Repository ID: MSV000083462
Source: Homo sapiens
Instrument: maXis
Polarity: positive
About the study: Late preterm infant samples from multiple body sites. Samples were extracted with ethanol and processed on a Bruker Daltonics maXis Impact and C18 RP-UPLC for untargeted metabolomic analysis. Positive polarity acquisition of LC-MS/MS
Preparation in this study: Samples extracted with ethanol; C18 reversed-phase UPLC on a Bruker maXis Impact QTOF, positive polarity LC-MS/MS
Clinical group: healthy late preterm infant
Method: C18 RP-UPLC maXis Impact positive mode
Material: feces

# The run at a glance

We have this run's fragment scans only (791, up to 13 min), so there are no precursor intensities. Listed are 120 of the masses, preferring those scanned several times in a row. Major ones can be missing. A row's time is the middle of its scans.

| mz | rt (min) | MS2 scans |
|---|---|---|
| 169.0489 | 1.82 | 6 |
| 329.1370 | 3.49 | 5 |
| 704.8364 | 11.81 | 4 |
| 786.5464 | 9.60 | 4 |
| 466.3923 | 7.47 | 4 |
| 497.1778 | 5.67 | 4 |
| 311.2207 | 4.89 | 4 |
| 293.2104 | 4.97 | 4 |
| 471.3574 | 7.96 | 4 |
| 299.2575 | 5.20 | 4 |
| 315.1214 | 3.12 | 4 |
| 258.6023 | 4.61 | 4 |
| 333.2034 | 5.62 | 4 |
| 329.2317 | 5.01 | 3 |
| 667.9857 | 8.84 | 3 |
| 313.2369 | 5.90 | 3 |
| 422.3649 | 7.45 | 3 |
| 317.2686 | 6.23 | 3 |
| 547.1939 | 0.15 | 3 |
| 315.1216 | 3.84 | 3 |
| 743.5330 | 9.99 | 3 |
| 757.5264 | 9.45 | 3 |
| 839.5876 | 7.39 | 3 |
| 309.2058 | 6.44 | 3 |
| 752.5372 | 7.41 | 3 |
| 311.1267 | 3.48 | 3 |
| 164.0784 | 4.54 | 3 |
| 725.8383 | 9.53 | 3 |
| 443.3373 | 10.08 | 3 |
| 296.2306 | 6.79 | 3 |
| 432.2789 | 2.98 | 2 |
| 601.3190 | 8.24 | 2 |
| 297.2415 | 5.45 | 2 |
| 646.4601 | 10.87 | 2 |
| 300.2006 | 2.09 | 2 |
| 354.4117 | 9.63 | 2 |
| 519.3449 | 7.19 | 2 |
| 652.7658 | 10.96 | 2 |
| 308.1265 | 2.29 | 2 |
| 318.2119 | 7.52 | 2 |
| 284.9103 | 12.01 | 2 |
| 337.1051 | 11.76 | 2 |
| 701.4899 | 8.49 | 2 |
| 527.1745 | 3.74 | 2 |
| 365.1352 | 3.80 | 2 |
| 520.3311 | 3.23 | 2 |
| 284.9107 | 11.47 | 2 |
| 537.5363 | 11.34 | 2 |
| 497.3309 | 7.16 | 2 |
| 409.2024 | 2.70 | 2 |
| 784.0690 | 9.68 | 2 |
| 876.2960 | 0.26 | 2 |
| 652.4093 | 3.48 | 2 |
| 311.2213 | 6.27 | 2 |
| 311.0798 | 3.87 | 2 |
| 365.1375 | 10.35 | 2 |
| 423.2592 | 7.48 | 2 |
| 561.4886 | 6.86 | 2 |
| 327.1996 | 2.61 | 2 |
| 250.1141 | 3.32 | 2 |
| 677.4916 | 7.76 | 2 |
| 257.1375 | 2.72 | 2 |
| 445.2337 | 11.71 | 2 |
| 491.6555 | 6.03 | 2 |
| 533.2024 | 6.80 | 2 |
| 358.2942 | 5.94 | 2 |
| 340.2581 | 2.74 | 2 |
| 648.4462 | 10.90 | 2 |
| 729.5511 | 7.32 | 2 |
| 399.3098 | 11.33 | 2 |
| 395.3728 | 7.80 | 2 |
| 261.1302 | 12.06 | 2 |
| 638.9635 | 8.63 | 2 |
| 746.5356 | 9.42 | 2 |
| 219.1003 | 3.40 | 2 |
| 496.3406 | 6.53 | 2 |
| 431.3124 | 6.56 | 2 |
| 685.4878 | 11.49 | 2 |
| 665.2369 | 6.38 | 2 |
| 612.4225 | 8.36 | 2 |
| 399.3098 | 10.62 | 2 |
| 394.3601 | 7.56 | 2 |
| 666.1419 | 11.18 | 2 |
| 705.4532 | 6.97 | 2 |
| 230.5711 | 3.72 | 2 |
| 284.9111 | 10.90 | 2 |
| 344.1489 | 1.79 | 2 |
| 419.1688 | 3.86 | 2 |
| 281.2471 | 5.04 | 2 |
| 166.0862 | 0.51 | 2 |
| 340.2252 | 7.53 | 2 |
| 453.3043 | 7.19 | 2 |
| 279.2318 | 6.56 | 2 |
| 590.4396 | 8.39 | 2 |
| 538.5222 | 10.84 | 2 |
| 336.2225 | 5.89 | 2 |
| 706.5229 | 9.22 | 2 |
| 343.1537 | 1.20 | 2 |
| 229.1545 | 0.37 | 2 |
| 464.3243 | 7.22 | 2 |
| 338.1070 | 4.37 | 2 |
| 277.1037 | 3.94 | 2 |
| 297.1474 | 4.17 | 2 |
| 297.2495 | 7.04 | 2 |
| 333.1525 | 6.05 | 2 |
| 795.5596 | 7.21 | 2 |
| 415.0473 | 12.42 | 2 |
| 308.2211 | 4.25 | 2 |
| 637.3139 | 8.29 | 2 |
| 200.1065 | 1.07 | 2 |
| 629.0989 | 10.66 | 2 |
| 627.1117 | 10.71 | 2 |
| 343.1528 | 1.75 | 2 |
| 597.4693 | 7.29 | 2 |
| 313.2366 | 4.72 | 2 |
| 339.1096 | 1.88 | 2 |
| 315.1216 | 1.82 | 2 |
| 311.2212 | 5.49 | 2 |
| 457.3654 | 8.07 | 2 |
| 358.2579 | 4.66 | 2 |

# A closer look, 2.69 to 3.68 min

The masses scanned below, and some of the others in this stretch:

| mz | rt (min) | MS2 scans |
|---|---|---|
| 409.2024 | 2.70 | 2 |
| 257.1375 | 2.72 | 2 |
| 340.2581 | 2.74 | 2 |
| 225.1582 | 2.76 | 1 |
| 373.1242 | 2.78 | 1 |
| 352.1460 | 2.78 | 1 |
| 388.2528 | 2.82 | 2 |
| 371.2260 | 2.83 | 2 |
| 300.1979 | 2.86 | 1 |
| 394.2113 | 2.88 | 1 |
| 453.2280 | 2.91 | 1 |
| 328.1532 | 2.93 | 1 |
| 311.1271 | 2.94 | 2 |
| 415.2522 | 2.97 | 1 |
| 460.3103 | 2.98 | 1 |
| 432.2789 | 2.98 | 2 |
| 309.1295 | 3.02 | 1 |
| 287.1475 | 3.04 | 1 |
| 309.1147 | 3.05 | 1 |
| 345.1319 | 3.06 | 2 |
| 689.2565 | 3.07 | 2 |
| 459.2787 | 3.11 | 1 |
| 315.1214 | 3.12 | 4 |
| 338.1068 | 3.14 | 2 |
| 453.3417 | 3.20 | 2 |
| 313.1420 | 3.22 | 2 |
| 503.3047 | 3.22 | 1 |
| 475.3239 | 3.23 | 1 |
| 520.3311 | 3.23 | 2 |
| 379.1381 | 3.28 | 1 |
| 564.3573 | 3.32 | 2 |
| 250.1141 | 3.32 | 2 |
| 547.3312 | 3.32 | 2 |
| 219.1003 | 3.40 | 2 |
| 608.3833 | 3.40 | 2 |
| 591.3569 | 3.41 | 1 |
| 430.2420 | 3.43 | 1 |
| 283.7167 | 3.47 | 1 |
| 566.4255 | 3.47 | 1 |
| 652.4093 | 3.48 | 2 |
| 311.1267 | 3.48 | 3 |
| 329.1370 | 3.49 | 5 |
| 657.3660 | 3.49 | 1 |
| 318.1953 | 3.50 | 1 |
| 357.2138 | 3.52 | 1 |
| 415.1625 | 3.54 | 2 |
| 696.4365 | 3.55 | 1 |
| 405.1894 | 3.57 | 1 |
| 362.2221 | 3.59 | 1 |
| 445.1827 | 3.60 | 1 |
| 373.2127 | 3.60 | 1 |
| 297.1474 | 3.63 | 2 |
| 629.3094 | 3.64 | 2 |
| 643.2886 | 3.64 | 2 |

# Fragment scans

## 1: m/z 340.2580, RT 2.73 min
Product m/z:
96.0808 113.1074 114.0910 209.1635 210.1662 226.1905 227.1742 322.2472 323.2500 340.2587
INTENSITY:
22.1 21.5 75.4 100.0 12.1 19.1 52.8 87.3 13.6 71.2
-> The ion is C18H34N3O3+. Confidence 0.99. Class: Lactams.
Peak assignments:
  m/z 96.0808 C6H10N+
  m/z 113.1074 C6H13N2+
  m/z 114.0910 C6H12NO+
  m/z 226.1905 C12H24N3O+
  m/z 227.1742 C12H23N2O2+
  m/z 322.2472 C18H32N3O2+ loss of H2O
  m/z 340.2587 precursor

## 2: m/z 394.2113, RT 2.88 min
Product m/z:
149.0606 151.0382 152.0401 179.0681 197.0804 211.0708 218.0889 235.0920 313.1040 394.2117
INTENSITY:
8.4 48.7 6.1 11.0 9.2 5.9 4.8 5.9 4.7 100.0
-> Best ion formula, uncertain: C23H28N3O3+. Confidence 0.61.
Peak assignments:
  m/z 149.0606 C9H9O2+
  m/z 394.2117 precursor

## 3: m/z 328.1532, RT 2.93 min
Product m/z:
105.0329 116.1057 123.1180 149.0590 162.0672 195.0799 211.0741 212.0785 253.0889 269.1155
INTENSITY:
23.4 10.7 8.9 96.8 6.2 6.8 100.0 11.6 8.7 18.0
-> Best ion formula, uncertain: C19H22NO4+. Confidence 0.83.
Peak assignments:
  m/z 105.0329 C7H5O+
  m/z 123.1180 C9H15+
  m/z 149.0590 C9H9O2+
  m/z 195.0799 C14H11O+
  m/z 211.0741 C14H11O2+

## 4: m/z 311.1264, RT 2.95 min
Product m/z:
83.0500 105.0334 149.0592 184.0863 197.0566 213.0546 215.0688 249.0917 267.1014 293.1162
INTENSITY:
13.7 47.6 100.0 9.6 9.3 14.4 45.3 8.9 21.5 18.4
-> Best ion formula, uncertain: C19H19O4+. Confidence 0.70.
Peak assignments:
  m/z 83.0500 C5H7O+
  m/z 105.0334 C7H5O+
  m/z 149.0592 C9H9O2+
  m/z 213.0546 C13H9O3+ loss of C6H10O
  m/z 249.0917 C17H13O2+ loss of C2H6O2
  m/z 267.1014 C17H15O3+ loss of C2H4O
  m/z 293.1162 C19H17O3+ loss of H2O

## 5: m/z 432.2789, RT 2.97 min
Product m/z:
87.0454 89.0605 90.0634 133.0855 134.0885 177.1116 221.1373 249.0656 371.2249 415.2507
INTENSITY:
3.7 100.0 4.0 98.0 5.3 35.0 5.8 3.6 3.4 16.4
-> [M+NH4]+ of C18H38O10, probably Nonaethylene glycol, OCCOCCOCCOCCOCCOCCOCCOCCOCCO. Confidence 0.88. Class: Organooxygen compounds.
Candidates for C18H38O10 [M+NH4]+, with the chance of each:
  Nonaethylene glycol, OCCOCCOCCOCCOCCOCCOCCOCCOCCO: 88%
  something else: 12%
Peak assignments:
  m/z 89.0605 C4H9O2+ (*CCOCCO)
  m/z 133.0855 C6H13O3+ (*CCOCCOCCO)
  m/z 177.1116 C8H17O4+ (*CCOCCOCCOCCO)
  m/z 221.1373 C10H21O5+ (*CCOCCOCCOCCOCCO)

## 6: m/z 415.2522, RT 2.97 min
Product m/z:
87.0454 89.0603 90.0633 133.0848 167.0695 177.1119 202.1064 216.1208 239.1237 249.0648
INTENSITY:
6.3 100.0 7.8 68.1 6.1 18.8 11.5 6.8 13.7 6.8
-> Comes out with scan 5, and together they fit one molecule, C18H38O10, as [M+NH4]+ there and [M+H]+ here. [M+H]+ of C18H38O10, probably Nonaethylene glycol, OCCOCCOCCOCCOCCOCCOCCOCCOCCO. This scan alone may not settle the call. Confidence 0.76.
Candidates for C18H38O10 [M+H]+, with the chance of each:
  Nonaethylene glycol, OCCOCCOCCOCCOCCOCCOCCOCCOCCO: 76%
  something else: 24%
Peak assignments:
  m/z 87.0454 C4H7O2+
  m/z 89.0603 C4H9O2+ (*CCOCCO)
  m/z 167.0695 C9H11O3+
  m/z 177.1119 C8H17O4+ (*CCOCCOCCOCCO)

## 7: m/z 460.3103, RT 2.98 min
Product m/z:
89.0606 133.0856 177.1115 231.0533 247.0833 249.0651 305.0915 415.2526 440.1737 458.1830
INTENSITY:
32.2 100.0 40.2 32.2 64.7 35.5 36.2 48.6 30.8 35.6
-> Best ion formula, uncertain: C20H46NO10+. Confidence 0.70. Class: Organooxygen compounds.
Candidates for C20H42O10 [M+NH4]+, with the chance of each:
  PEG-10EO, CCOCCOCCOCCOCCOCCOCCOCCOCCOCCO: 18%
  CCC(O)COCCOCCOCCOCCOCCOCCOCCOCCO: 5%
  something else: 77%
Peak assignments:
  m/z 89.0606 C4H9O2+
  m/z 133.0856 C6H13O3+
  m/z 177.1115 C8H17O4+
  m/z 247.0833 C10H15O7+
  m/z 415.2526 C18H39O10+ loss of C2H7N

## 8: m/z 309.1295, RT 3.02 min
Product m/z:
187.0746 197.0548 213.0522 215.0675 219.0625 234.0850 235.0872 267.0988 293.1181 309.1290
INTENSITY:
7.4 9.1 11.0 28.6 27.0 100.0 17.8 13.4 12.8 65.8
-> Ion C14H22NaO6+, likely [M+Na]+ of C14H22O6; structure open. This scan alone may not settle the call. Confidence 0.88.
Candidates for C14H22O6 [M+Na]+, with the chance of each:
  COc1cc(CCCO)cc(OC)c1OC(CO)CO: 39%
  something else: 61%
Peak assignments:
  m/z 219.0625 C10H12NaO4+ loss of C4H10O2
  m/z 309.1290 precursor

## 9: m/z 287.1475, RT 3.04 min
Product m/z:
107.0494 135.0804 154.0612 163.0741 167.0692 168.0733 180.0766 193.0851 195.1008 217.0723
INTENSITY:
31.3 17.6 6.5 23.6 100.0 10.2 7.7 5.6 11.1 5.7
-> Elutes with scan 8, and together they fit one molecule, C14H22O6, as [M+Na]+ there and [M+H]+ here. So this ion is probably C14H23O6+.

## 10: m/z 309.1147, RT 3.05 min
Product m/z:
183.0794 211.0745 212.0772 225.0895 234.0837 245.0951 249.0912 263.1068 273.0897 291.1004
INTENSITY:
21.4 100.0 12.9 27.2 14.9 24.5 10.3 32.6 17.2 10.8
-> Ion C19H17O4+, likely [M+H]+ of C19H16O4; structure open. Confidence 0.77.
Candidates for C19H16O4 [M+H]+, with the chance of each:
  O=C1C=CC(=O)Cc2ccc(O)c(c2)-c2cc(ccc2O)CC1 (in silico): 9%
  O=C1C=Cc2ccc(O)c(c2)-c2cc(ccc2O)CCC(=O)C1 (in silico): 4%
  something else: 87%
Peak assignments:
  m/z 183.0794 C13H11O+
  m/z 211.0745 C14H11O2+ loss of C5H6O2
  m/z 245.0951 C18H13O+ loss of CH2O2 + H2O
  m/z 249.0912 C17H13O2+ loss of C2H4O2
  m/z 263.1068 C18H15O2+ loss of CH2O2
  m/z 273.0897 C19H13O2+ loss of 2 H2O
  m/z 291.1004 C19H15O3+ loss of H2O

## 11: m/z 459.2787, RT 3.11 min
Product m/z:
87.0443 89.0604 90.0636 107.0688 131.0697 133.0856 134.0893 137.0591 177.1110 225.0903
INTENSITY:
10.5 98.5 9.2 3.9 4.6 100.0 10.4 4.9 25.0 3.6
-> [M+H]+ of C20H42O11, probably decaethylene glycol, OCCOCCOCCOCCOCCOCCOCCOCCOCCOCCO. Confidence 0.89. Class: Organooxygen compounds.
Candidates for C20H42O11 [M+H]+, with the chance of each:
  decaethylene glycol, OCCOCCOCCOCCOCCOCCOCCOCCOCCOCCO: 89%
  something else: 11%
Peak assignments:
  m/z 87.0443 C4H7O2+
  m/z 89.0604 C4H9O2+ (*CCOCCO)
  m/z 131.0697 C6H11O3+
  m/z 133.0856 C6H13O3+ (*CCOCCOCCO)
  m/z 137.0591 C8H9O2+

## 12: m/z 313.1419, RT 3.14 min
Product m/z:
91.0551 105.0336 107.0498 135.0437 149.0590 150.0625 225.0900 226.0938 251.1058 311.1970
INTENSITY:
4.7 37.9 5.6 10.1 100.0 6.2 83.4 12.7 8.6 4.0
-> The ion is C19H21O4+. Confidence 1.00.
Peak assignments:
  m/z 91.0551 C7H7+
  m/z 105.0336 C7H5O+
  m/z 107.0498 C7H7O+
  m/z 135.0437 C8H7O2+
  m/z 149.0590 C9H9O2+
  m/z 225.0900 C15H13O2+ loss of C4H8O2
  m/z 251.1058 C17H15O2+ loss of C2H6O2

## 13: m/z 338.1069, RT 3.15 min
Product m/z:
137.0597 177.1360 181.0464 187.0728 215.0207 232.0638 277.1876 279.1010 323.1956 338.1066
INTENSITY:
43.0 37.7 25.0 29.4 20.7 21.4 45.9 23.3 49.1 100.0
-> Best ion formula, uncertain: C18H18NaO5+. What was isolated is the M+1 isotope of that ion.

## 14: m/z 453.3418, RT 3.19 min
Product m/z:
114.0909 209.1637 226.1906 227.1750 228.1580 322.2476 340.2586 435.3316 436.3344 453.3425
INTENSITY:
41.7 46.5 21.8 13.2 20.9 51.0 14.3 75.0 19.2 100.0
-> The ion is C24H45N4O4+. Confidence 0.99. Class: Lactams.
Peak assignments:
  m/z 114.0909 C6H12NO+
  m/z 209.1637 C12H21N2O+
  m/z 226.1906 C12H24N3O+
  m/z 227.1750 C12H23N2O2+
  m/z 322.2476 C18H32N3O2+
  m/z 340.2586 C18H34N3O3+
  m/z 435.3316 C24H43N4O3+ loss of H2O
  m/z 453.3425 precursor

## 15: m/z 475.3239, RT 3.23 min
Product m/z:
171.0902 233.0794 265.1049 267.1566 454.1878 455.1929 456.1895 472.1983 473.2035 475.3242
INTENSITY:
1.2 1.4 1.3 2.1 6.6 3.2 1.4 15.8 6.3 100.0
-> The ion is C24H44N4NaO4+. This ion alone may not settle the call.

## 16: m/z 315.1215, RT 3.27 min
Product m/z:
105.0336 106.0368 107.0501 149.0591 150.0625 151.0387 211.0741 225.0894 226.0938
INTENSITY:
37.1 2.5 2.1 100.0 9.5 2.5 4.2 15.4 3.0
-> Tentatively Diethylene glycol dibenzoate, O=C(OCCOCCOC(=O)c1ccccc1)c1ccccc1 (C18H18O5, [M+H]+). Confidence 0.55.
Candidates for C18H18O5 [M+H]+, with the chance of each:
  Diethylene glycol dibenzoate, O=C(OCCOCCOC(=O)c1ccccc1)c1ccccc1: 55%
  something else: 45%
Peak assignments:
  m/z 105.0336 C7H5O+
  m/z 149.0591 C9H9O2+
  m/z 211.0741 C14H11O2+

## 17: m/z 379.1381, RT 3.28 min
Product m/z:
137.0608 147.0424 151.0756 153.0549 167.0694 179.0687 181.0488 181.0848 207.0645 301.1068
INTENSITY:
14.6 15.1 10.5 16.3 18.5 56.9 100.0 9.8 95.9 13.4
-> Ion C19H23O8+, likely [M+H]+ of C19H22O8; structure open. Confidence 0.92.
Candidates for C19H22O8 [M+H]+, with the chance of each:
  COc1cc(C(=O)C(CO)c2cc(OC)c(O)c(OC)c2)cc(OC)c1O: 18%
  COc1cc(C(=O)C(CO)Oc2c(OC)cccc2OC)cc(OC)c1O: 7%
  something else: 75%
Peak assignments:
  m/z 137.0608 C8H9O2+
  m/z 151.0756 C9H11O2+
  m/z 153.0549 C8H9O3+
  m/z 167.0694 C9H11O3+
  m/z 181.0488 C9H9O4+
  m/z 181.0848 C10H13O3+
  m/z 207.0645 C11H11O4+
  m/z 301.1068 C17H17O5+ loss of C2H6O3

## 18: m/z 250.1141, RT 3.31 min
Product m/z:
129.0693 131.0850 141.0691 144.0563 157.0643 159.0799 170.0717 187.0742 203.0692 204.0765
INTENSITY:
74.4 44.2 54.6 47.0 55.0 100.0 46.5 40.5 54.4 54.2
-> Best ion formula, uncertain: C14H17O4+. What was isolated is the M+1 isotope of that ion. Confidence 0.84.

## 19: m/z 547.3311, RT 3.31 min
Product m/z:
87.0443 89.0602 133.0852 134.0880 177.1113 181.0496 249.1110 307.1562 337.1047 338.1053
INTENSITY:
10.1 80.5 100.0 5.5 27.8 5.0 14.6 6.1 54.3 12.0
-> [M+H]+ of C24H50O13, probably dodecaethylene glycol, OCCOCCOCCOCCOCCOCCOCCOCCOCCOCCOCCOCCO. Confidence 0.77. Class: Organooxygen compounds.
Candidates for C24H50O13 [M+H]+, with the chance of each:
  dodecaethylene glycol, OCCOCCOCCOCCOCCOCCOCCOCCOCCOCCOCCOCCO: 77%
  something else: 23%
Peak assignments:
  m/z 87.0443 C4H7O2+
  m/z 89.0602 C4H9O2+ (*CCOCCO)
  m/z 133.0852 C6H13O3+ (*CCOCCOCCO)
  m/z 177.1113 C8H17O4+ (*CCOCCOCCOCCO)
  m/z 181.0496 C9H9O4+
  m/z 249.1110 C14H17O4+

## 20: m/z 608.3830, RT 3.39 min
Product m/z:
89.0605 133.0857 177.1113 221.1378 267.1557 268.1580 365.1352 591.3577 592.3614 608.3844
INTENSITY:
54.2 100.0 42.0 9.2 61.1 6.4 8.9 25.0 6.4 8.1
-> [M+NH4]+ of C26H54O14, probably HO-PEG13-OH, OCCOCCOCCOCCOCCOCCOCCOCCOCCOCCOCCOCCOCCO. Confidence 0.72. Class: Organooxygen compounds.
Candidates for C26H54O14 [M+NH4]+, with the chance of each:
  HO-PEG13-OH, OCCOCCOCCOCCOCCOCCOCCOCCOCCOCCOCCOCCOCCO: 72%
  something else: 28%
Peak assignments:
  m/z 89.0605 C4H9O2+ (*CCOCCO)
  m/z 133.0857 C6H13O3+ (*CCOCCOCCO)
  m/z 177.1113 C8H17O4+ (*CCOCCOCCOCCO)
  m/z 221.1378 C10H21O5+ (*CCOCCOCCOCCOCCO)
  m/z 591.3577 C26H55O14+ loss of NH3
  m/z 608.3844 precursor

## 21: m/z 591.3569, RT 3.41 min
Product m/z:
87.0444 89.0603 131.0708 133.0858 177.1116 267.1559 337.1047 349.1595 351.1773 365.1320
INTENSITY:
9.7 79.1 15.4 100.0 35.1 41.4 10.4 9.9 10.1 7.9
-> Appears at about the same time as scan 20, and together they fit one molecule, C26H54O14, as [M+NH4]+ there and [M+H]+ here. [M+H]+ of C26H54O14, probably HO-PEG13-OH, OCCOCCOCCOCCOCCOCCOCCOCCOCCOCCOCCOCCOCCO. Confidence 0.76. Class: Organooxygen compounds.
Candidates for C26H54O14 [M+H]+, with the chance of each:
  HO-PEG13-OH, OCCOCCOCCOCCOCCOCCOCCOCCOCCOCCOCCOCCOCCO: 76%
  something else: 24%
Peak assignments:
  m/z 87.0444 C4H7O2+
  m/z 89.0603 C4H9O2+ (*CCOCCO)
  m/z 131.0708 C6H11O3+
  m/z 133.0858 C6H13O3+ (*CCOCCOCCO)
  m/z 177.1116 C8H17O4+ (*CCOCCOCCOCCO)
  m/z 365.1320 C11H25O13+

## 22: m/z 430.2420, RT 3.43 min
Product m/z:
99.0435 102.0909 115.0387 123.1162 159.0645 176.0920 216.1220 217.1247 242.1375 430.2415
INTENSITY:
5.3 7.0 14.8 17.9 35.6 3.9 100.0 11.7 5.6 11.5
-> [M+H]+ of C21H35NO8, probably COC(=O)CCC(=O)OCCN1C(C)(C)CC(OC(=O)CCC(=O)OC)CC1(C)C. Confidence 0.78. Class: Carboxylic acids and derivatives.
Candidates for C21H35NO8 [M+H]+, with the chance of each:
  COC(=O)CCC(=O)OCCN1C(C)(C)CC(OC(=O)CCC(=O)OC)CC1(C)C: 78%
  something else: 22%
Peak assignments:
  m/z 99.0435 C5H7O2+
  m/z 102.0909 C5H12NO+
  m/z 115.0387 C5H7O3+ (*C(=O)CCC(=O)OC)
  m/z 123.1162 C9H15+
  m/z 159.0645 C7H11O4+ (*CCOC(=O)CCC(=O)OC)
  m/z 216.1220 C10H18NO4+
  m/z 242.1375 C12H20NO4+
  m/z 430.2415 precursor

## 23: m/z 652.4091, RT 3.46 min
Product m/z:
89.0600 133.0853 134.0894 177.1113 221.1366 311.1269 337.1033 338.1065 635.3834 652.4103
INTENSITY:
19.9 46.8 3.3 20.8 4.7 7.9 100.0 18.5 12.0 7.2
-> The ion is C28H62NO15+.

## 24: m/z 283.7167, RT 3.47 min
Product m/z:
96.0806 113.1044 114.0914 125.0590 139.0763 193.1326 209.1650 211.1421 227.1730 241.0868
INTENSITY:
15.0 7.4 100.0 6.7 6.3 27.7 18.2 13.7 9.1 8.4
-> No confident formula. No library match.

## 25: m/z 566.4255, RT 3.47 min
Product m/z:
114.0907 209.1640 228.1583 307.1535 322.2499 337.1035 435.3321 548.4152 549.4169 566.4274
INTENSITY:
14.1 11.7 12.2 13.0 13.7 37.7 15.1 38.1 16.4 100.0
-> Neutral losses: H2O to 548.4152. No confident formula. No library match.

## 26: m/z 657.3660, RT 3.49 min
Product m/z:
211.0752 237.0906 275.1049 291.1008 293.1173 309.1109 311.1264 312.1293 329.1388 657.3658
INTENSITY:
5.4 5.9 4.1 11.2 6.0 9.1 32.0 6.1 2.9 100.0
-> [M+Na]+ of C28H58O15, probably HO-PEG14-OH, OCCOCCOCCOCCOCCOCCOCCOCCOCCOCCOCCOCCOCCOCCO. Confidence 0.73. Class: Organooxygen compounds. This ion alone may not settle the call.
Peak assignments:
  m/z 211.0752 C14H11O2+
  m/z 657.3658 precursor

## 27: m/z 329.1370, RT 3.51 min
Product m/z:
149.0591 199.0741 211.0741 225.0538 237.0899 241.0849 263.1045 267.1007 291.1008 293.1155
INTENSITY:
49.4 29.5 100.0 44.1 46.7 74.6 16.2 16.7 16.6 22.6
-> Ion C19H21O5+, likely [M+H]+ of C19H20O5; structure open. Confidence 0.91.
Candidates for C19H20O5 [M+H]+, with the chance of each:
  O=C1CCc2ccc(O)c(c2)-c2cc(ccc2O)CC(O)C(O)C1: 12%
  Casuarinondiol, O=C1CCC(O)Cc2ccc(O)c(c2)-c2cc(ccc2O)CC1O: 8%
  O=C1CCc2ccc(O)c(c2)-c2cc(ccc2O)CC(O)CC1O: 6%
  something else: 74%
Peak assignments:
  m/z 149.0591 C9H9O2+
  m/z 211.0741 C14H11O2+
  m/z 225.0538 C14H9O3+
  m/z 237.0899 C16H13O2+ loss of C3H8O3
  m/z 241.0849 C15H13O3+ loss of C4H8O2
  m/z 267.1007 C17H15O3+ loss of C2H6O2
  m/z 293.1155 C19H17O3+ loss of 2 H2O

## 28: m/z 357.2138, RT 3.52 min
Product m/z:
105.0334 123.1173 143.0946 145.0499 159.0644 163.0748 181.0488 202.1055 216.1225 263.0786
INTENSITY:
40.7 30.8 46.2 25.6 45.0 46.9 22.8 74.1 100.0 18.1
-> Low-mass fragments fit 123.1173 C9H15+. No confident formula. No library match.

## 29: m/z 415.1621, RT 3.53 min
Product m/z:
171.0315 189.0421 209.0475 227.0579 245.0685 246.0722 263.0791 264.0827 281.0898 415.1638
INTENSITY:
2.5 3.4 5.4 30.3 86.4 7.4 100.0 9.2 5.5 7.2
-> Best ion formula, uncertain: C19H27O10+. Possibly formed in the source. Much of the strong signal is not assigned to this ion.

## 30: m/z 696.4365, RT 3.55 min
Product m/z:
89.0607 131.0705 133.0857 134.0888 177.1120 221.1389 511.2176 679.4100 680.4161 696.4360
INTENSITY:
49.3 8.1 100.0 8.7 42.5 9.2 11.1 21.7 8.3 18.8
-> [M+NH4]+ of C30H62O16, probably HO-PEG15-OH, OCCOCCOCCOCCOCCOCCOCCOCCOCCOCCOCCOCCOCCOCCOCCO. Confidence 0.73. Class: Organooxygen compounds.
Candidates for C30H62O16 [M+NH4]+, with the chance of each:
  HO-PEG15-OH, OCCOCCOCCOCCOCCOCCOCCOCCOCCOCCOCCOCCOCCOCCOCCO: 73%
  something else: 27%
Peak assignments:
  m/z 89.0607 C4H9O2+ (*CCOCCO)
  m/z 131.0705 C6H11O3+
  m/z 133.0857 C6H13O3+ (*CCOCCOCCO)
  m/z 177.1120 C8H17O4+ (*CCOCCOCCOCCO)
  m/z 221.1389 C10H21O5+ (*CCOCCOCCOCCOCCO)
  m/z 679.4100 C30H63O16+ loss of NH3
  m/z 696.4360 precursor

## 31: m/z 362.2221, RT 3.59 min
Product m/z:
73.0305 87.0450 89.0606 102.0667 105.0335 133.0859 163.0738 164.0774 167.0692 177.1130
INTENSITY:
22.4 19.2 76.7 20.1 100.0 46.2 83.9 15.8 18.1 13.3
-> Low-mass fragments fit 89.0606 C4H9O2+, 87.0450 C4H7O2+. No confident formula. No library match.

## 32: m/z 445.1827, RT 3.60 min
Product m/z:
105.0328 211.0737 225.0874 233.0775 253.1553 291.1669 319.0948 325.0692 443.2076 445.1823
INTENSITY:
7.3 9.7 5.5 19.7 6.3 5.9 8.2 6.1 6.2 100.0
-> Best ion formula, uncertain: C22H30NaO8+. Confidence 0.74.
Peak assignments:
  m/z 105.0328 C7H5O+
  m/z 211.0737 C12H12NaO2+
  m/z 225.0874 C13H14NaO2+
  m/z 233.0775 C11H14NaO4+
  m/z 253.1553 C16H22NaO+
  m/z 445.1823 precursor

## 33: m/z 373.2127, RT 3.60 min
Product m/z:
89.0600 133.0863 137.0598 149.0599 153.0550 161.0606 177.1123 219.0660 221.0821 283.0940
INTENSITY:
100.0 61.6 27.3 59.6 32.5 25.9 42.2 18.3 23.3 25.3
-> Low-mass fragments fit 89.0600 C4H9O2+. No confident formula. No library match.

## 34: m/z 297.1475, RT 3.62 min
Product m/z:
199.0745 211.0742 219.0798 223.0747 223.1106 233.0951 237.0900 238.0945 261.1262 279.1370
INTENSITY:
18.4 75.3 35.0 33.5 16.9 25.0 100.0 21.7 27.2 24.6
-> Ion C19H21O3+, likely [M+H]+ of C19H20O3; structure open. Confidence 0.93.
Peak assignments:
  m/z 199.0745 C13H11O2+ loss of C6H10O
  m/z 211.0742 C14H11O2+ loss of C5H10O
  m/z 219.0798 C16H11O+
  m/z 223.0747 C15H11O2+ loss of C4H10O
  m/z 223.1106 C16H15O+ loss of C3H6O2
  m/z 233.0951 C17H13O+
  m/z 237.0900 C16H13O2+ loss of C3H8O
  m/z 261.1262 C19H17O+ loss of 2 H2O
  m/z 279.1370 C19H19O2+ loss of H2O

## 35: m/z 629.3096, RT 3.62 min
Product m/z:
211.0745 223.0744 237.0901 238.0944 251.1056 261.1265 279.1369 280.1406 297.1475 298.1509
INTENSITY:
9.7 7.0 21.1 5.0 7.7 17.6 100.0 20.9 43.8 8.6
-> The ion is C38H45O8+. Confidence 0.99.
Peak assignments:
  m/z 211.0745 C14H11O2+
  m/z 223.0744 C15H11O2+
  m/z 237.0901 C16H13O2+
  m/z 251.1056 C17H15O2+
  m/z 261.1265 C19H17O+
  m/z 279.1369 C19H19O2+
  m/z 297.1475 C19H21O3+

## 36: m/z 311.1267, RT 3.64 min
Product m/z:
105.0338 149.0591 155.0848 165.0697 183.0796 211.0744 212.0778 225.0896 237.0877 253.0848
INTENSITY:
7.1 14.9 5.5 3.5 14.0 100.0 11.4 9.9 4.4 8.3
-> Elutes with scan 27, and together they fit one molecule, C19H20O5, as [M+H]+ there and [M+H-H2O]+ here. That would make the ion C19H19O4+.
Candidates for C19H18O4 [M+H]+, with the chance of each:
  O=C1CCc2ccc(O)c(c2)-c2cc(ccc2O)CCC(=O)C1 (in silico): 7%
  O=C1C=CC(O)Cc2ccc(O)c(c2)-c2cc(ccc2O)CC1: 6%
  something else: 87%
Peak assignments:
  m/z 105.0338 C7H5O+
  m/z 149.0591 C9H9O2+
  m/z 155.0848 C12H11+
  m/z 183.0796 C13H11O+
  m/z 211.0744 C14H11O2+
  m/z 225.0896 C15H13O2+ loss of C4H6O2
  m/z 253.0848 C16H13O3+ loss of C3H6O

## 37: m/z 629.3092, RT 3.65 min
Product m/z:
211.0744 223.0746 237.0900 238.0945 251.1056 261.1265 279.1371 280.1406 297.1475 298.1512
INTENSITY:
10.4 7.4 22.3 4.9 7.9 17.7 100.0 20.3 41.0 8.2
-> The ion is C38H45O8+. Confidence 0.99.
Peak assignments:
  m/z 211.0744 C14H11O2+
  m/z 223.0746 C15H11O2+
  m/z 237.0900 C16H13O2+
  m/z 251.1056 C17H15O2+
  m/z 261.1265 C19H17O+
  m/z 279.1371 C19H19O2+
  m/z 297.1475 C19H21O3+

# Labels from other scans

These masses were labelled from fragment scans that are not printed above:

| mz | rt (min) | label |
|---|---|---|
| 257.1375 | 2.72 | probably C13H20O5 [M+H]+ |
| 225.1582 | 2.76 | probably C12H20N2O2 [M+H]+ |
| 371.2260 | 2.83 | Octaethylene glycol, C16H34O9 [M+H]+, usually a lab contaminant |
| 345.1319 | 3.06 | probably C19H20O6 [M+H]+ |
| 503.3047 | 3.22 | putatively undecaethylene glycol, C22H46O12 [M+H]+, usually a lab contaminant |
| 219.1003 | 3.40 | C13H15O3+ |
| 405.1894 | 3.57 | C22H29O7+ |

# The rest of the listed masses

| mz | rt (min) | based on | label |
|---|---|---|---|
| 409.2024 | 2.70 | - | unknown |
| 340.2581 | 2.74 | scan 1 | C18H34N3O3+ |
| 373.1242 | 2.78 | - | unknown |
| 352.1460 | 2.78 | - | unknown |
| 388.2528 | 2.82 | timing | probably [M+NH4]+ of the molecule that gives 371.2260 (Octaethylene glycol), usually a lab contaminant |
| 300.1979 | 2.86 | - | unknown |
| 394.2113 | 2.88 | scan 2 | tentatively C23H28N3O3+ |
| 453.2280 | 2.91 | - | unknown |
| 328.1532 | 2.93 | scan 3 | tentatively C19H22NO4+ |
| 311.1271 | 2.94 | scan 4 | tentatively C19H19O4+ |
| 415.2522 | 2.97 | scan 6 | likely Nonaethylene glycol, C18H38O10 [M+H]+, usually a lab contaminant |
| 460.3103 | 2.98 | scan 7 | tentatively C20H46NO10+ |
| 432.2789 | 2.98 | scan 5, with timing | probably [M+NH4]+ of the molecule that gives 415.2522 (likely Nonaethylene glycol), usually a lab contaminant |
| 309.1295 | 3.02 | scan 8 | probably C14H22O6 [M+Na]+ |
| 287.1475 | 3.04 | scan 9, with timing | probably [M+H]+ of the molecule that gives 309.1295 (C14H22O6) |
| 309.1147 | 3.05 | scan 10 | probably C19H16O4 [M+H]+ |
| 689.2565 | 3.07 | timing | probably [2M+H]+ of the molecule that gives 345.1319 (C19H20O6) |
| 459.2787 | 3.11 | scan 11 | likely decaethylene glycol, C20H42O11 [M+H]+, usually a lab contaminant |
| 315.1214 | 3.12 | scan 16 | tentatively Diethylene glycol dibenzoate, C18H18O5 [M+H]+, usually a lab contaminant |
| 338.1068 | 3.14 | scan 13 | perhaps an isotope peak of C18H18NaO5+ |
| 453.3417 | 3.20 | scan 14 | C24H45N4O4+ |
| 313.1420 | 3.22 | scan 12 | C19H21O4+ |
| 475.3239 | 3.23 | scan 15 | probably C24H44N4NaO4+ |
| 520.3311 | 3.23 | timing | probably [M+NH4]+ of the molecule that gives 503.3047 (putatively undecaethylene glycol), usually a lab contaminant |
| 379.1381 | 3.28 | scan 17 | probably C19H22O8 [M+H]+ |
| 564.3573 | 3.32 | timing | probably [M+NH4]+ of the molecule that gives 547.3312 (likely dodecaethylene glycol), usually a lab contaminant |
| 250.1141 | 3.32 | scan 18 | perhaps an isotope peak of C14H17O4+ |
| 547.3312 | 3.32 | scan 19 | likely dodecaethylene glycol, C24H50O13 [M+H]+, usually a lab contaminant |
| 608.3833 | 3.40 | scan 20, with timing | probably [M+NH4]+ of the molecule that gives 591.3569 (likely HO-PEG13-OH), usually a lab contaminant |
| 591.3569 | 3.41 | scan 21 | likely HO-PEG13-OH, C26H54O14 [M+H]+, usually a lab contaminant |
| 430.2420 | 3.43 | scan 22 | likely COC(=O)CCC(=O)OCCN1C(C)(C)CC(OC(=O)CCC(=O)OC)CC1(C)C, C21H35NO8 [M+H]+, usually a lab contaminant |
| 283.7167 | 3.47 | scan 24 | unknown |
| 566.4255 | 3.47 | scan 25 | unknown |
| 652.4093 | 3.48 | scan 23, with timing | probably [M+NH4]+ of the molecule that gives 657.3660 (likely HO-PEG14-OH), usually a lab contaminant |
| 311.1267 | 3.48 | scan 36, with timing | probably [M+H-H2O]+ of the molecule that gives 329.1370 (C19H20O5) |
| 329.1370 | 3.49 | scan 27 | probably C19H20O5 [M+H]+ |
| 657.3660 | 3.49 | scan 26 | likely HO-PEG14-OH, C28H58O15 [M+Na]+, usually a lab contaminant |
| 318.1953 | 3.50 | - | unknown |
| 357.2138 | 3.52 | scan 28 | unknown |
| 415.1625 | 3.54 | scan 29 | tentatively C19H27O10+ (the spectrum may be mixed) |
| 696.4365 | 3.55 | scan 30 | likely HO-PEG15-OH, C30H62O16 [M+NH4]+, usually a lab contaminant |
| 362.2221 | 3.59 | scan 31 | unknown |
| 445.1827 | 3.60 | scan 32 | tentatively C22H30NaO8+ |
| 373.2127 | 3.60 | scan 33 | unknown |
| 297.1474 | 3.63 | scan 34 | probably C19H20O3 [M+H]+ |
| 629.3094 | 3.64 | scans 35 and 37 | C38H45O8+ |
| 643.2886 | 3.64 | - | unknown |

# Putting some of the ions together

- At 2.83 min, 2 masses probably come from one molecule, Octaethylene glycol (C16H34O9), usually a lab contaminant: 371.2260 [M+H]+ and 388.2528 [M+NH4]+.
- At 2.97 min, 2 masses probably come from one molecule, likely Nonaethylene glycol (C18H38O10), usually a lab contaminant: 415.2522 [M+H]+ and 432.2789 [M+NH4]+.
- At 3.02 min, 2 masses probably come from one molecule, C14H22O6: 309.1295 [M+Na]+ and 287.1475 [M+H]+.
- At 3.06 min, 2 masses probably come from one molecule, C19H20O6: 345.1319 [M+H]+ and 689.2565 [2M+H]+.
- At 3.22 min, 2 masses probably come from one molecule, putatively undecaethylene glycol (C22H46O12), usually a lab contaminant: 503.3047 [M+H]+ and 520.3311 [M+NH4]+.
- At 3.32 min, 2 masses probably come from one molecule, likely dodecaethylene glycol (C24H50O13), usually a lab contaminant: 547.3312 [M+H]+ and 564.3573 [M+NH4]+.
- At 3.41 min, 2 masses probably come from one molecule, likely HO-PEG13-OH (C26H54O14), usually a lab contaminant: 591.3569 [M+H]+ and 608.3833 [M+NH4]+.
- At 3.49 min, 2 masses probably come from one molecule, C19H20O5: 329.1370 [M+H]+ and 311.1267 [M+H-H2O]+.
- At 3.49 min, 2 masses probably come from one molecule, likely HO-PEG14-OH (C28H58O15), usually a lab contaminant: 657.3660 [M+Na]+ and 652.4093 [M+NH4]+.